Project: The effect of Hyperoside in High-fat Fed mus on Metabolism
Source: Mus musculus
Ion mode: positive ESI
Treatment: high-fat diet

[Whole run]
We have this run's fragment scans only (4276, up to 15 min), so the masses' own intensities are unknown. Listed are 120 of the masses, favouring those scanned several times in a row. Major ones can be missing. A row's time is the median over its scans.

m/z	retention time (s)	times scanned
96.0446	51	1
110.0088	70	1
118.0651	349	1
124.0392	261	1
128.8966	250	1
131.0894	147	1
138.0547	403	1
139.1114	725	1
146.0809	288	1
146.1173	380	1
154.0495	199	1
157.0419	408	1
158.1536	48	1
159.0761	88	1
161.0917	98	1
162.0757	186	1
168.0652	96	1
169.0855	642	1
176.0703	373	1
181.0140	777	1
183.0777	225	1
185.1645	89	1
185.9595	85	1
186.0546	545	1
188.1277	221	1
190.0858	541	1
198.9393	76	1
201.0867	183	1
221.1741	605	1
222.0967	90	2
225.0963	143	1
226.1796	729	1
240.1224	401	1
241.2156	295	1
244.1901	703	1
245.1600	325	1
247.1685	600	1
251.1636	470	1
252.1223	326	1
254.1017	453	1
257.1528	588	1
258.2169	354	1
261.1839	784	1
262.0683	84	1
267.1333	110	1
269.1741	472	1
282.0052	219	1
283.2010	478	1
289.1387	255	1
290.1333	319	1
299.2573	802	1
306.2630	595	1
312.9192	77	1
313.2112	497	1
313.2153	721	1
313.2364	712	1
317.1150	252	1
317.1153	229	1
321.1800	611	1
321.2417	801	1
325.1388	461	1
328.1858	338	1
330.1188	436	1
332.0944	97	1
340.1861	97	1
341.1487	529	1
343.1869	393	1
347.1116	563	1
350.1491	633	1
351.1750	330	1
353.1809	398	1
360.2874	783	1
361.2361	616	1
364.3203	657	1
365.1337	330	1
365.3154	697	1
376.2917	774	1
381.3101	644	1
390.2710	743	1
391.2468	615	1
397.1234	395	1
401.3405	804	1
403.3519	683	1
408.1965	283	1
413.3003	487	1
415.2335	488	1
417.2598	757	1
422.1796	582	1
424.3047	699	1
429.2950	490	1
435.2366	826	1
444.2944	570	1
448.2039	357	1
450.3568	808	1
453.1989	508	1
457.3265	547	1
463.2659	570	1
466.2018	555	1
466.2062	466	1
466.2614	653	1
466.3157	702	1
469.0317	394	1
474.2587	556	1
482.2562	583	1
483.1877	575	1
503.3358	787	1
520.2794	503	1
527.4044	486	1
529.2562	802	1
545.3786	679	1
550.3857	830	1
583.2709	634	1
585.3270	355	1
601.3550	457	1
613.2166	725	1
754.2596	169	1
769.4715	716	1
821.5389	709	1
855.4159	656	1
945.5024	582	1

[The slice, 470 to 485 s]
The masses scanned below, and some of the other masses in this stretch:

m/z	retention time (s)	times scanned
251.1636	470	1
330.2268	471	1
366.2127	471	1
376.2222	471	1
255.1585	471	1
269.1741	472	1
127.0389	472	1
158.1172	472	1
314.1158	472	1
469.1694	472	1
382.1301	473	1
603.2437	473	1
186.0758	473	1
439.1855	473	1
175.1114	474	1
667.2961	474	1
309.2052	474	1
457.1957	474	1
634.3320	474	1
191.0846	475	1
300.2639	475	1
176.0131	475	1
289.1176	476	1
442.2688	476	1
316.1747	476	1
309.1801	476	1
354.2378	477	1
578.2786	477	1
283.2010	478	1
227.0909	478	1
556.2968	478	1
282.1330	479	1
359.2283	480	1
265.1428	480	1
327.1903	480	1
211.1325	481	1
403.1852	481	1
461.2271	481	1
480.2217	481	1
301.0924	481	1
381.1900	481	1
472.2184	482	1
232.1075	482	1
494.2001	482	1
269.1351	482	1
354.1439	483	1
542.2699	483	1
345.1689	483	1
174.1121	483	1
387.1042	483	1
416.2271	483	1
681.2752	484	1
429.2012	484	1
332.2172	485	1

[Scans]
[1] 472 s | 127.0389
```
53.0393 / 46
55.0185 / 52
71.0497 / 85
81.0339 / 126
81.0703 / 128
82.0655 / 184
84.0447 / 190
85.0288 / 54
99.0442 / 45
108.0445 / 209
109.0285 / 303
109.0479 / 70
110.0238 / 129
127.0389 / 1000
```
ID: Precursor loses H2O to 109.0285, C2H2O to 85.0288, CH2O2 to 81.0339, C2H2O3 to 53.0393. Fragments with one fitting formula: 109.0285 C6H5O2+, 99.0442 C5H7O2+, 85.0288 C4H5O2+, 81.0339 C5H5O+.

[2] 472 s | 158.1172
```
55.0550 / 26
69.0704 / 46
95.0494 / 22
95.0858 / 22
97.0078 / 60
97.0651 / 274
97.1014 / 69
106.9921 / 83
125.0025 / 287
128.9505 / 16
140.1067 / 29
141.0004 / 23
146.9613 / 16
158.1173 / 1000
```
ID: Tentative composition C8H16NO2+. The call may need more than this one scan.

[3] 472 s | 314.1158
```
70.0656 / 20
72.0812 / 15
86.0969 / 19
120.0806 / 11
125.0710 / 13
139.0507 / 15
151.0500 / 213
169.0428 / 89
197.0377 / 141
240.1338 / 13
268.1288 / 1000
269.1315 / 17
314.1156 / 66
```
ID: Tentative composition C13H20N3O4S+. Confidence 0.53.
Peak assignments: 151.0500 = C7H7N2O2+; 169.0428 = C7H9N2OS+; 197.0377 = C8H9N2O2S+; 268.1288 = C12H18N3O4+; 314.1156 = precursor

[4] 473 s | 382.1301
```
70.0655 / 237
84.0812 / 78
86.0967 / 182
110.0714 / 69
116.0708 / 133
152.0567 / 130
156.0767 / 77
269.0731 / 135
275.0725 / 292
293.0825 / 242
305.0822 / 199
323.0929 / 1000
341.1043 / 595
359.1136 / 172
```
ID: Fragments with one fitting formula: 156.0767 C6H10N3O2+, 116.0708 C5H10NO2+, 110.0714 C5H8N3+, 86.0967 C5H12N+, 84.0812 C5H10N+, 70.0655 C4H8N+. Often a marker: 86.0967 (leucine or isoleucine immonium), 70.0655 (proline immonium); isomers are possible.

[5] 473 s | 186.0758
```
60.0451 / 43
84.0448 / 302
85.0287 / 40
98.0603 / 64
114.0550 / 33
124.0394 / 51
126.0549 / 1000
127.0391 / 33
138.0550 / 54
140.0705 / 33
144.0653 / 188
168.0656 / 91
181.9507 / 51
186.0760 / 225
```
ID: Composition C8H12NO4+; not identified further. Confidence 1.00.
Peak assignments: 60.0451 = C2H6NO+; 84.0448 = C4H6NO+; 98.0603 = C5H8NO+; 124.0394 = C6H6NO2+; 126.0549 = C6H8NO2+; 138.0550 = C7H8NO2+; 144.0653 = C6H10NO3+; 168.0656 = C8H10NO3+; 186.0760 = precursor
Candidates, with the chance of each: CC(=O)NC1C2OCC(O2)C(O)C1O as [M+H-H2O]+: 0.06; N-acetylglucosamine, CC(=O)NC1C(O)OC(CO)C(O)C1O as [M+H-2H2O]+: 0.05; CC(=O)NC1=CC(O)C(CO)OC1O as [M+H-H2O]+: 0.03; not listed: 0.86

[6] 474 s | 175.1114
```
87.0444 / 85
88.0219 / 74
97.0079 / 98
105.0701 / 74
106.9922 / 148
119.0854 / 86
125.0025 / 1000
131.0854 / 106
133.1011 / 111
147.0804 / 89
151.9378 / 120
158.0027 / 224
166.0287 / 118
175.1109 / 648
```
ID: Tentative composition C12H15O+. Some main peaks are unassigned, so the spectrum may be mixed.

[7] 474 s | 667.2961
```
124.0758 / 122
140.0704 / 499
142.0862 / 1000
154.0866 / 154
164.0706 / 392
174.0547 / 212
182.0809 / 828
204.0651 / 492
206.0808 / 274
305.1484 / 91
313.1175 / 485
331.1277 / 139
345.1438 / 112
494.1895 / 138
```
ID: Fragments with one fitting formula: 154.0866 C8H12NO2+, 142.0862 C7H12NO2+, 140.0704 C7H10NO2+, 124.0758 C7H10NO+.

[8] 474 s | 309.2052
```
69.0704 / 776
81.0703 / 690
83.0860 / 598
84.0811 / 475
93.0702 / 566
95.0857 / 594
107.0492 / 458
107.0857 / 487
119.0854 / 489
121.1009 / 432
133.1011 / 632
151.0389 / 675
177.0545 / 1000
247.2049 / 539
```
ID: Fragments with one fitting formula: 133.1011 C10H13+, 121.1009 C9H13+, 119.0854 C9H11+, 107.0857 C8H11+, 107.0492 C7H7O+, 95.0857 C7H11+, 93.0702 C7H9+, 84.0811 C5H10N+, 83.0860 C6H11+, 81.0703 C6H9+. Often a marker: 84.0811 (lysine or pipecolate immonium); isomers are possible.

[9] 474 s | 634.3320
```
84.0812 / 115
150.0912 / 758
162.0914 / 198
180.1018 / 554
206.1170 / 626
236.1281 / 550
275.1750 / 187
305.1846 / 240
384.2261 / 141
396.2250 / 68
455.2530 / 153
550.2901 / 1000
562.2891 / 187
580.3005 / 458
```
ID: Formula candidates: C32H48N3O10+, score 0.14. Precursor loses 3 H2O to 580.3005. Fragments with one fitting formula: 150.0912 C9H12NO+, 84.0812 C5H10N+.

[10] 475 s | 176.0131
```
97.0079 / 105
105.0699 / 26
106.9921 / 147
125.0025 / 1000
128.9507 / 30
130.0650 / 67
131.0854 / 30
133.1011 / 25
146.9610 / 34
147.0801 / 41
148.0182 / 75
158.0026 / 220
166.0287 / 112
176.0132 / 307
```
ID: Precursor loses H2O to 158.0026.

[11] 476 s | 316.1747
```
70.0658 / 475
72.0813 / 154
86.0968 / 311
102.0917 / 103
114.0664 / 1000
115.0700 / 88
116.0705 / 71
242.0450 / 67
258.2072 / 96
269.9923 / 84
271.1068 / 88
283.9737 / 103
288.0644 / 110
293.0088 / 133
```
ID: Fragments with one fitting formula: 116.0705 C5H10NO2+, 114.0664 C4H8N3O+, 102.0917 C5H12NO+, 86.0968 C5H12N+. Often a marker: 86.0968 (leucine or isoleucine immonium); isomers are possible.

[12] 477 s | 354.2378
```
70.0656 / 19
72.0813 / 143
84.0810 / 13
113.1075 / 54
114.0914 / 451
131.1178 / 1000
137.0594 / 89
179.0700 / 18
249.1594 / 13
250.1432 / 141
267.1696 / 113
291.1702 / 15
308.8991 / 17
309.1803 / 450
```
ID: Ion C18H32N3O4+, likely [M+NH4]+ of C18H28N2O4; structure open. Confidence 0.71.
Peak assignments: 72.0813 = C4H10N+; 113.1075 = C6H13N2+; 114.0914 = C6H12NO+; 131.1178 = C6H15N2O+; 137.0594 = C8H9O2+; 250.1432 = C14H20NO3+; 267.1696 = C14H23N2O3+; 309.1803 = C16H25N2O4+

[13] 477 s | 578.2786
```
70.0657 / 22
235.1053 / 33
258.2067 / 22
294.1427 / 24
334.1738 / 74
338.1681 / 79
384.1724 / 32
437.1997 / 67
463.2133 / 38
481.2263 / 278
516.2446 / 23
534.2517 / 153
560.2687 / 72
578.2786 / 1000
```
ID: Ion C25H41N5NaO9+, likely [M+Na]+ of C25H41N5O9; structure open. Confidence 0.89.
Peak assignments: 70.0657 = C4H8N+; 235.1053 = C10H16N2NaO3+; 258.2067 = C14H28NO3+; 294.1427 = C12H21N3NaO4+; 334.1738 = C15H25N3NaO4+; 338.1681 = C14H25N3NaO5+; 384.1724 = C12H26N5O9+; 437.1997 = C18H30N4NaO7+; 481.2263 = C20H34N4NaO8+; 560.2687 = C25H39N5NaO8+; 578.2786 = precursor

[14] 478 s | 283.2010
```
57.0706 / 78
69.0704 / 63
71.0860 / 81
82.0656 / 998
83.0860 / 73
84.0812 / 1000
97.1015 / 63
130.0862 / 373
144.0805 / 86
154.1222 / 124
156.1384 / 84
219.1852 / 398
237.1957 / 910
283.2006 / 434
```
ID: Composition C15H27N2O3+; not identified further. Confidence 0.96. Likely class: Carboxylic acids and derivatives.
Peak assignments: 57.0706 = C4H9+; 69.0704 = C5H9+; 71.0860 = C5H11+; 82.0656 = C5H8N+; 83.0860 = C6H11+; 84.0812 = C5H10N+; 97.1015 = C7H13+; 130.0862 = C6H12NO2+; 144.0805 = C10H10N+; 154.1222 = C9H16NO+; 156.1384 = C9H18NO+; 219.1852 = C14H23N2+; 237.1957 = C14H25N2O+; 283.2006 = precursor

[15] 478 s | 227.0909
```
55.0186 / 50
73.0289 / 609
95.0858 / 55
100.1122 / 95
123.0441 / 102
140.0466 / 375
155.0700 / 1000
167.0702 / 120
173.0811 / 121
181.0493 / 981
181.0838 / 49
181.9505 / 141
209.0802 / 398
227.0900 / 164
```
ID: Likely COc1cc(C(=O)CCO)cc(OC)c1O (C11H14O5, [M+H]+). Confidence 0.71. Likely class: Organooxygen compounds.
Peak assignments: 55.0186 = C3H3O+; 73.0289 = C3H5O2+; 95.0858 = C7H11+; 123.0441 = C7H7O2+; 140.0466 = C7H8O3+•; 155.0700 = C8H11O3+ from *c1cc(OC)c(O)c(OC)c1; 167.0702 = C9H11O3+; 173.0811 = C8H13O4+; 181.0493 = C9H9O4+; 209.0802 = C11H13O4+; 227.0900 = precursor
Candidates for C11H14O5 [M+H]+, with the chance of each: COc1cc(C(=O)CCO)cc(OC)c1O: 0.71; not listed: 0.29

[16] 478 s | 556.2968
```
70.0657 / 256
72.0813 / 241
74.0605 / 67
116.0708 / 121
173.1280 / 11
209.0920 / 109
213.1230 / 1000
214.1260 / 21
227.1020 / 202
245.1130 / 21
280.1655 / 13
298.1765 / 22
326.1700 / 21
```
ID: Elutes with scan 13, and together they fit one molecule, C25H41N5O9, as [M+Na]+ there and [M+H]+ here. The ion is then C25H42N5O9+.
Peak assignments: 70.0657 = C4H8N+; 72.0813 = C4H10N+; 74.0605 = C3H8NO+; 116.0708 = C5H10NO2+; 209.0920 = C10H13N2O3+; 213.1230 = C10H17N2O3+; 227.1020 = C10H15N2O4+

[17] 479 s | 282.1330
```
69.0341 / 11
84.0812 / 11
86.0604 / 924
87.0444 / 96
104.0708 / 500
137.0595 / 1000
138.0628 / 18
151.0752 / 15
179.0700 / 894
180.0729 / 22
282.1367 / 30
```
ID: Composition C14H20NO5+; not identified further. Confidence 1.00.
Peak assignments: 86.0604 = C4H8NO+; 87.0444 = C4H7O2+; 104.0708 = C4H10NO2+; 137.0595 = C8H9O2+; 179.0700 = C10H11O3+; 282.1367 = precursor

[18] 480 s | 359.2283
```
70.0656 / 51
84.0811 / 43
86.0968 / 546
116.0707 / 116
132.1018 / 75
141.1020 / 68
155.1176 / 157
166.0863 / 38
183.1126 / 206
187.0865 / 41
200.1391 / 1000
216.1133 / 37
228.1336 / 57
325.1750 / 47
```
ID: [M+H]+ of C16H30N4O5; a weak lead is Asn-Leu-Ile, CCC(C)C(NC(=O)C(CC(C)C)NC(=O)C(N)CC(N)=O)C(=O)O or something close to it. Confidence 0.52. Likely class: Polypeptides.
Peak assignments: 70.0656 = C4H8N+; 84.0811 = C5H10N+; 86.0968 = C5H12N+; 116.0707 = C5H10NO2+; 132.1018 = C6H14NO2+; 141.1020 = C7H13N2O+; 155.1176 = C8H15N2O+; 183.1126 = C9H15N2O2+; 187.0865 = C11H11N2O+; 200.1391 = C9H18N3O2+; 228.1336 = C10H18N3O3+

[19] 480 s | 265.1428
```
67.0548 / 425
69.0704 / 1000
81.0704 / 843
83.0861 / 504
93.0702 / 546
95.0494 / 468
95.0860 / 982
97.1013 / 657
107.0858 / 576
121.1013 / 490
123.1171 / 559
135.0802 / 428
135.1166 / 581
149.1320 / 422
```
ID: Fragments with one fitting formula: 149.1320 C11H17+, 135.1166 C10H15+, 135.0802 C9H11O+, 123.1171 C9H15+, 121.1013 C9H13+, 107.0858 C8H11+, 97.1013 C7H13+, 95.0860 C7H11+, 95.0494 C6H7O+, 93.0702 C7H9+.

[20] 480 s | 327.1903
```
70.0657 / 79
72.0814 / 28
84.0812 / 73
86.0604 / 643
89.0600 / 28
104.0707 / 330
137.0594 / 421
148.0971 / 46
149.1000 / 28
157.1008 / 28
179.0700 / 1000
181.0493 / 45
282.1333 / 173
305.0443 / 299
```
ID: Tentative composition C16H27N2O5+. Another ion of the same compound would help confirm this. Confidence 0.83.
Peak assignments: 70.0657 = C4H8N+; 84.0812 = C5H10N+; 86.0604 = C4H8NO+; 104.0707 = C4H10NO2+; 137.0594 = C8H9O2+; 148.0971 = C6H14NO3+; 179.0700 = C10H11O3+; 181.0493 = C9H9O4+; 282.1333 = C14H20NO5+

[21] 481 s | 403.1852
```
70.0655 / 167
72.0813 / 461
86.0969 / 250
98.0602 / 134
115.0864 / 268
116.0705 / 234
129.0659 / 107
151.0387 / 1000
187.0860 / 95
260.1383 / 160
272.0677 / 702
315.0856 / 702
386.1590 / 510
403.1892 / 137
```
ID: Ion C21H27N2O6+, likely [M+H]+ of C21H26N2O6; structure open. Confidence 0.82.
Peak assignments: 70.0655 = C4H8N+; 72.0813 = C4H10N+; 86.0969 = C5H12N+; 98.0602 = C5H8NO+; 115.0864 = C5H11N2O+; 116.0705 = C5H10NO2+; 129.0659 = C5H9N2O2+; 151.0387 = C8H7O3+; 187.0860 = C11H11N2O+; 272.0677 = C15H12O5+•; 315.0856 = C17H15O6+; 386.1590 = C21H24NO6+; 403.1892 = precursor

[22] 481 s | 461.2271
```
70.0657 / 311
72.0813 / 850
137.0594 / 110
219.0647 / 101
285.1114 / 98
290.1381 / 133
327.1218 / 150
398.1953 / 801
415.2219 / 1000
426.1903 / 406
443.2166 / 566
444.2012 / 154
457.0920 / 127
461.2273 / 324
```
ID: Ion C24H33N2O7+, likely [M+H]+ of C24H32N2O7; structure open. Confidence 0.89.
Peak assignments: 70.0657 = C4H8N+; 72.0813 = C4H10N+; 137.0594 = C8H9O2+; 219.0647 = C12H11O4+; 285.1114 = C17H17O4+; 290.1381 = C16H20NO4+; 327.1218 = C19H19O5+; 398.1953 = C23H28NO5+; 415.2219 = C23H31N2O5+; 426.1903 = C24H28NO6+; 443.2166 = C24H31N2O6+; 444.2012 = C24H30NO7+; 461.2273 = precursor

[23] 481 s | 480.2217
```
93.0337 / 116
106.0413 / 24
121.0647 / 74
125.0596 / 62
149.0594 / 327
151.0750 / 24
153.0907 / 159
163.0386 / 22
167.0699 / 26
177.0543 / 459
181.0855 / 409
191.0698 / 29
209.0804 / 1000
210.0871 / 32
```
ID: Ion C24H34NO9+, likely [M+NH4]+ of C24H30O9; structure open. Confidence 0.97.
Peak assignments: 93.0337 = C6H5O+; 121.0647 = C8H9O+; 125.0596 = C7H9O2+; 149.0594 = C9H9O2+; 153.0907 = C9H13O2+; 177.0543 = C10H9O3+; 181.0855 = C10H13O3+; 209.0804 = C11H13O4+

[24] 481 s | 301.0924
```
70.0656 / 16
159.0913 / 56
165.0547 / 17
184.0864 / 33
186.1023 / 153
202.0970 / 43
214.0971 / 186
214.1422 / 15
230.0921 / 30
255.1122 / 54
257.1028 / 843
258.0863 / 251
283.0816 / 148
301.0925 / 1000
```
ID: [M+H]+ of C14H12N4O4; a weak lead is 2-(7,8-dimethyl-2,4-dioxobenzo[g]pteridin-10-yl)acetic acid, Cc1cc2nc3c(=O)[nH]c(=O)nc-3n(CC(=O)O)c2cc1C or something close to it. Confidence 0.50.
Peak assignments: 159.0913 = C10H11N2+; 186.1023 = C11H12N3+; 202.0970 = C11H12N3O+; 214.0971 = C12H12N3O+; 257.1028 = C13H13N4O2+; 283.0816 = C14H11N4O3+; 301.0925 = precursor
Candidates for C14H12N4O4 [M+H]+, with the chance of each: 2-(7,8-dimethyl-2,4-dioxobenzo[g]pteridin-10-yl)acetic acid, Cc1cc2nc3c(=O)[nH]c(=O)nc-3n(CC(=O)O)c2cc1C: 0.33; not listed: 0.67

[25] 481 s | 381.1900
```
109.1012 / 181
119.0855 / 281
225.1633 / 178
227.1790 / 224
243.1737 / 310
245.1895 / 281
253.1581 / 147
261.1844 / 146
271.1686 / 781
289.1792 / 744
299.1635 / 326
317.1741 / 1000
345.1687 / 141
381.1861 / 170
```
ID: Composition C20H29O7+; not identified further. Confidence 1.00.
Peak assignments: 109.1012 = C8H13+; 119.0855 = C9H11+; 225.1633 = C17H21+; 227.1790 = C17H23+; 243.1737 = C17H23O+; 245.1895 = C17H25O+; 253.1581 = C18H21O+; 261.1844 = C17H25O2+; 271.1686 = C18H23O2+; 289.1792 = C18H25O3+; 299.1635 = C19H23O3+; 317.1741 = C19H25O4+; 345.1687 = C20H25O5+

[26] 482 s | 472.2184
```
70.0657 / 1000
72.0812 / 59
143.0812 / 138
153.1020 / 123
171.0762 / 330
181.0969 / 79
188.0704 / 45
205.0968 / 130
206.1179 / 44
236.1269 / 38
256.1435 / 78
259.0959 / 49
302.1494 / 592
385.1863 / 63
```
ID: Ion C23H30N5O6+, likely [M+H]+ of C23H29N5O6; structure open. Confidence 0.94.
Peak assignments: 70.0657 = C4H8N+; 72.0812 = C4H10N+; 143.0812 = C6H11N2O2+; 153.1020 = C8H13N2O+; 171.0762 = C7H11N2O3+; 181.0969 = C9H13N2O2+; 188.0704 = C11H10NO2+; 205.0968 = C11H13N2O2+; 206.1179 = C12H16NO2+; 256.1435 = C15H18N3O+; 259.0959 = C15H15O4+; 302.1494 = C16H20N3O3+; 385.1863 = C20H25N4O4+

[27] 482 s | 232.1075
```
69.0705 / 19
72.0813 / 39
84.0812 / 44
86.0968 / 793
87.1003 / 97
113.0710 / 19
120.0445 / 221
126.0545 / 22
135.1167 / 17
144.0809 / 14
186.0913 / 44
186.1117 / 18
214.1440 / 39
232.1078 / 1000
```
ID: Tentative composition C12H14N3O2+. The call may need more than this one scan.

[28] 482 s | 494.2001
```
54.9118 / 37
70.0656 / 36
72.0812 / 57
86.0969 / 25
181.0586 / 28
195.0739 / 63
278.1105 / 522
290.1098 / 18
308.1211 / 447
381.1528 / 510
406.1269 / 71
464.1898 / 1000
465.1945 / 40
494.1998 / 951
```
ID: Comes out with scan 26, and the two masses fit one molecule, C23H29N5O6, as [M+H]+ there and [M+Na]+ here. So this ion is probably C23H29N5NaO6+.
Peak assignments: 72.0812 = C4H10N+; 195.0739 = C7H12N2NaO3+; 278.1105 = C11H17N3NaO4+; 308.1211 = C12H19N3NaO5+; 381.1528 = C18H22N4NaO4+; 464.1898 = C22H27N5NaO5+; 494.1998 = precursor

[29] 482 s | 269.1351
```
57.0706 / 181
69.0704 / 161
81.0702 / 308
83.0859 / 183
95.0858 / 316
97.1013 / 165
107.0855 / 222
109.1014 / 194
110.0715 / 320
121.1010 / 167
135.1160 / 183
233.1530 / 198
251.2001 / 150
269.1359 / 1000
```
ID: Fragments with one fitting formula: 110.0715 C5H8N3+, 109.1014 C8H13+, 107.0855 C8H11+, 97.1013 C7H13+, 95.0858 C7H11+, 83.0859 C6H11+, 81.0702 C6H9+. Often a marker: 110.0715 (histidine immonium); isomers are possible.

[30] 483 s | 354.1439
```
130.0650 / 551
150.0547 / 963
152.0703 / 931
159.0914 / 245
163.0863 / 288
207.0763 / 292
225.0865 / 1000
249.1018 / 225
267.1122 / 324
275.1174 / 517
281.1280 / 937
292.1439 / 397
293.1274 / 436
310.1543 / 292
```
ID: [M+H]+ of C19H19N3O4; a weak lead is Cc1ncc(CO)c(C2NC(C(=O)O)Cc3c2[nH]c2ccccc32)c1O or something close to it. Confidence 0.50.
Peak assignments: 130.0650 = C9H8N+; 150.0547 = C8H8NO2+; 152.0703 = C8H10NO2+; 159.0914 = C10H11N2+; 163.0863 = C9H11N2O+; 207.0763 = C10H11N2O3+; 225.0865 = C10H13N2O4+; 249.1018 = C16H13N2O+; 267.1122 = C16H15N2O2+; 275.1174 = C18H15N2O+; 281.1280 = C17H17N2O2+; 292.1439 = C18H18N3O+; 293.1274 = C18H17N2O2+; 310.1543 = C18H20N3O2+
Candidates for C19H19N3O4 [M+H]+, with the chance of each: Cc1ncc(CO)c(C2NC(C(=O)O)Cc3c2[nH]c2ccccc32)c1O: 0.40; Cc1ncc(CO)c(C=NC(Cc2c[nH]c3ccccc23)C(=O)O)c1O: 0.05; O=C(O)C1=CC(=CC=NC(Cc2c[nH]c3ccccc23)C(=O)O)CCN1: 0.04; not listed: 0.51

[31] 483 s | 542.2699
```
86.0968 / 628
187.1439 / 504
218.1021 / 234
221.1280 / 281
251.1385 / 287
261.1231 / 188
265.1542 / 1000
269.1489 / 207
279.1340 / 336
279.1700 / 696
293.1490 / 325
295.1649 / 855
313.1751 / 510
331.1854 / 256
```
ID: Ion C25H40N3O10+, likely [M+H]+ of C25H39N3O10; structure open. Confidence 0.93. Likely class: Carboxylic acids and derivatives.
Peak assignments: 86.0968 = C5H12N+; 187.1439 = C9H19N2O2+; 218.1021 = C9H16NO5+; 221.1280 = C12H17N2O2+; 251.1385 = C13H19N2O3+; 261.1231 = C14H17N2O3+; 265.1542 = C14H21N2O3+; 269.1489 = C13H21N2O4+; 279.1340 = C14H19N2O4+; 279.1700 = C15H23N2O3+; 293.1490 = C15H21N2O4+; 295.1649 = C15H23N2O4+; 313.1751 = C15H25N2O5+; 331.1854 = C15H27N2O6+
Candidates for C25H39N3O10 [M+H]+, with the chance of each: CC(C)CC(NC(=O)C(NCC(=O)C(O)C(O)C(O)CO)C(C)O)C(=O)NC(Cc1ccccc1)C(=O)O (in silico): 0.18; CCC(C)C(NC(=O)C(NCC(=O)C(O)C(O)C(O)CO)C(C)O)C(=O)NC(Cc1ccccc1)C(=O)O (in silico): 0.03; not listed: 0.79

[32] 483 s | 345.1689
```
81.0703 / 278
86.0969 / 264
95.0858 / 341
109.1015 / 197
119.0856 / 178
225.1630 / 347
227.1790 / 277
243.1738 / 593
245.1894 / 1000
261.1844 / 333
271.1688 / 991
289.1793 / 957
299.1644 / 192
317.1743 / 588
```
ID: Precursor ion composition C20H25O5+; no structure assigned.
Peak assignments: 81.0703 = C6H9+; 95.0858 = C7H11+; 109.1015 = C8H13+; 119.0856 = C9H11+; 225.1630 = C17H21+; 227.1790 = C17H23+; 243.1738 = C17H23O+; 245.1894 = C17H25O+; 261.1844 = C17H25O2+; 271.1688 = C18H23O2+; 289.1793 = C18H25O3+; 299.1644 = C19H23O3+; 317.1743 = C19H25O4+

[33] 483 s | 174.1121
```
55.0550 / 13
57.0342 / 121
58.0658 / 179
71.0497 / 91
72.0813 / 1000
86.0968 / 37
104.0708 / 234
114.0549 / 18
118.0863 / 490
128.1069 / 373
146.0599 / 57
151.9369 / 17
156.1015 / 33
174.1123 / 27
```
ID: Ion C8H16NO3+, likely [M+H]+ of C8H15NO3; structure open. Confidence 0.98. Likely class: Carboxylic acids and derivatives.
Peak assignments: 57.0342 = C3H5O+; 58.0658 = C3H8N+; 71.0497 = C4H7O+; 72.0813 = C4H10N+; 104.0708 = C4H10NO2+; 118.0863 = C5H12NO2+; 128.1069 = C7H14NO+; 174.1123 = precursor

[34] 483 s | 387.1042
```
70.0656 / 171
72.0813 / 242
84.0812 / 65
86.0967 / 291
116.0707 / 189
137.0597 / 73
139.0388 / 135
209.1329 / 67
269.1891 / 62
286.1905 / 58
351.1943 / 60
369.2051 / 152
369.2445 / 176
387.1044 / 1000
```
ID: Fragments with one fitting formula: 139.0388 C7H7O3+, 137.0597 C8H9O2+, 116.0707 C5H10NO2+, 86.0967 C5H12N+, 84.0812 C5H10N+. Often a marker: 86.0967 (leucine or isoleucine immonium), 84.0812 (lysine or pipecolate immonium); isomers are possible.

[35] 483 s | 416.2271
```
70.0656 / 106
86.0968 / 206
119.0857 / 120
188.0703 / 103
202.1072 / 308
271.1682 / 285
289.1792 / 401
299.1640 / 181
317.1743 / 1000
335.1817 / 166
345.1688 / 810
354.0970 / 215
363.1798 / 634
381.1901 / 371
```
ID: Composition C20H34NO8+; not identified further. Confidence 0.99.
Peak assignments: 119.0857 = C9H11+; 188.0703 = C11H10NO2+; 202.1072 = C9H16NO4+; 289.1792 = C18H25O3+; 299.1640 = C19H23O3+; 317.1743 = C19H25O4+; 345.1688 = C20H25O5+; 363.1798 = C20H27O6+; 381.1901 = C20H29O7+

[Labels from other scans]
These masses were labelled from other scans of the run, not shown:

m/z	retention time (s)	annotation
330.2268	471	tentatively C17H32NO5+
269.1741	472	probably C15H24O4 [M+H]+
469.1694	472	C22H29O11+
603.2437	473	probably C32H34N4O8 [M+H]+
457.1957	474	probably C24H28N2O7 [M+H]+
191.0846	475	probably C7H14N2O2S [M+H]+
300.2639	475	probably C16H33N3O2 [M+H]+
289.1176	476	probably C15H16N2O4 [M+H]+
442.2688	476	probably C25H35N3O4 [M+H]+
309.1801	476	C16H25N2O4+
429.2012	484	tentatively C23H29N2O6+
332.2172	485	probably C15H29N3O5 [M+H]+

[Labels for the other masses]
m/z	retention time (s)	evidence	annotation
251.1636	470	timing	probably [M+H-H2O]+ of the molecule that gives 269.1741 (C15H24O4)
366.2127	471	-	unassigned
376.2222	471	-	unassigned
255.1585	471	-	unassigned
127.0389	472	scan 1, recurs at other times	unassigned (perhaps background, or a peak's tail)
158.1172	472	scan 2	tentatively C8H16NO2+
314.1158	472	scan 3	tentatively C13H20N3O4S+
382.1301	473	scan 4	unassigned
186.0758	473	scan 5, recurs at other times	C8H12NO4+ (perhaps background, or a peak's tail)
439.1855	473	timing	probably [M+H-H2O]+ of the molecule that gives 457.1957 (C24H28N2O7)
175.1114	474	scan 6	tentatively C12H15O+ (the spectrum may be mixed)
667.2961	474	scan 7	unassigned
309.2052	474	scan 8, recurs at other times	unassigned (perhaps background, or a peak's tail)
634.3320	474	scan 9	unassigned
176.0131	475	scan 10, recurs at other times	unassigned (perhaps background, or a peak's tail)
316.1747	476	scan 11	unassigned
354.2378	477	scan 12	probably C18H28N2O4 [M+NH4]+
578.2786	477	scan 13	probably C25H41N5O9 [M+Na]+
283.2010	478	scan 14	C15H27N2O3+
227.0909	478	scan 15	likely COc1cc(C(=O)CCO)cc(OC)c1O, C11H14O5 [M+H]+
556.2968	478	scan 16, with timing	probably [M+H]+ of the molecule that gives 578.2786 (C25H41N5O9)
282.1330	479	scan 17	C14H20NO5+
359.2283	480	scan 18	tentatively Asn-Leu-Ile or an isomer, C16H30N4O5 [M+H]+
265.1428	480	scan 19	unassigned
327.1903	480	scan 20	tentatively C16H27N2O5+
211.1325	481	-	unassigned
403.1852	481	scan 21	probably C21H26N2O6 [M+H]+
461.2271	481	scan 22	probably C24H32N2O7 [M+H]+
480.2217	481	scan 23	probably C24H30O9 [M+NH4]+
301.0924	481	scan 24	tentatively 2-(7,8-dimethyl-2,4-dioxobenzo[g]pteridin-10-yl)acetic acid or an isomer, C14H12N4O4 [M+H]+
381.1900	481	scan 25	C20H29O7+
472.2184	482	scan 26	probably C23H29N5O6 [M+H]+
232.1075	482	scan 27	tentatively C12H14N3O2+
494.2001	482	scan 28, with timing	probably [M+Na]+ of the molecule that gives 472.2184 (C23H29N5O6)
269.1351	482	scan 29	unassigned
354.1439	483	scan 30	tentatively Cc1ncc(CO)c(C2NC(C(=O)O)Cc3c2[nH]c2ccccc32)c1O or an isomer, C19H19N3O4 [M+H]+
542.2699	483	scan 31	probably C25H39N3O10 [M+H]+
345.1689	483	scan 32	C20H25O5+
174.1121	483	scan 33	probably C8H15NO3 [M+H]+
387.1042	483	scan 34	unassigned
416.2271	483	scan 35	C20H34NO8+
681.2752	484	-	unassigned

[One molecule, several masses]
- At 472 s, 2 masses probably come from one molecule, C15H24O4: 269.1741 [M+H]+ and 251.1636 [M+H-H2O]+.
- At 474 s, 2 masses probably come from one molecule, C24H28N2O7: 457.1957 [M+H]+ and 439.1855 [M+H-H2O]+.
- At 477 s, 2 masses probably come from one molecule, C25H41N5O9: 578.2786 [M+Na]+ and 556.2968 [M+H]+.
- At 482 s, 2 masses probably come from one molecule, C23H29N5O6: 472.2184 [M+H]+ and 494.2001 [M+Na]+.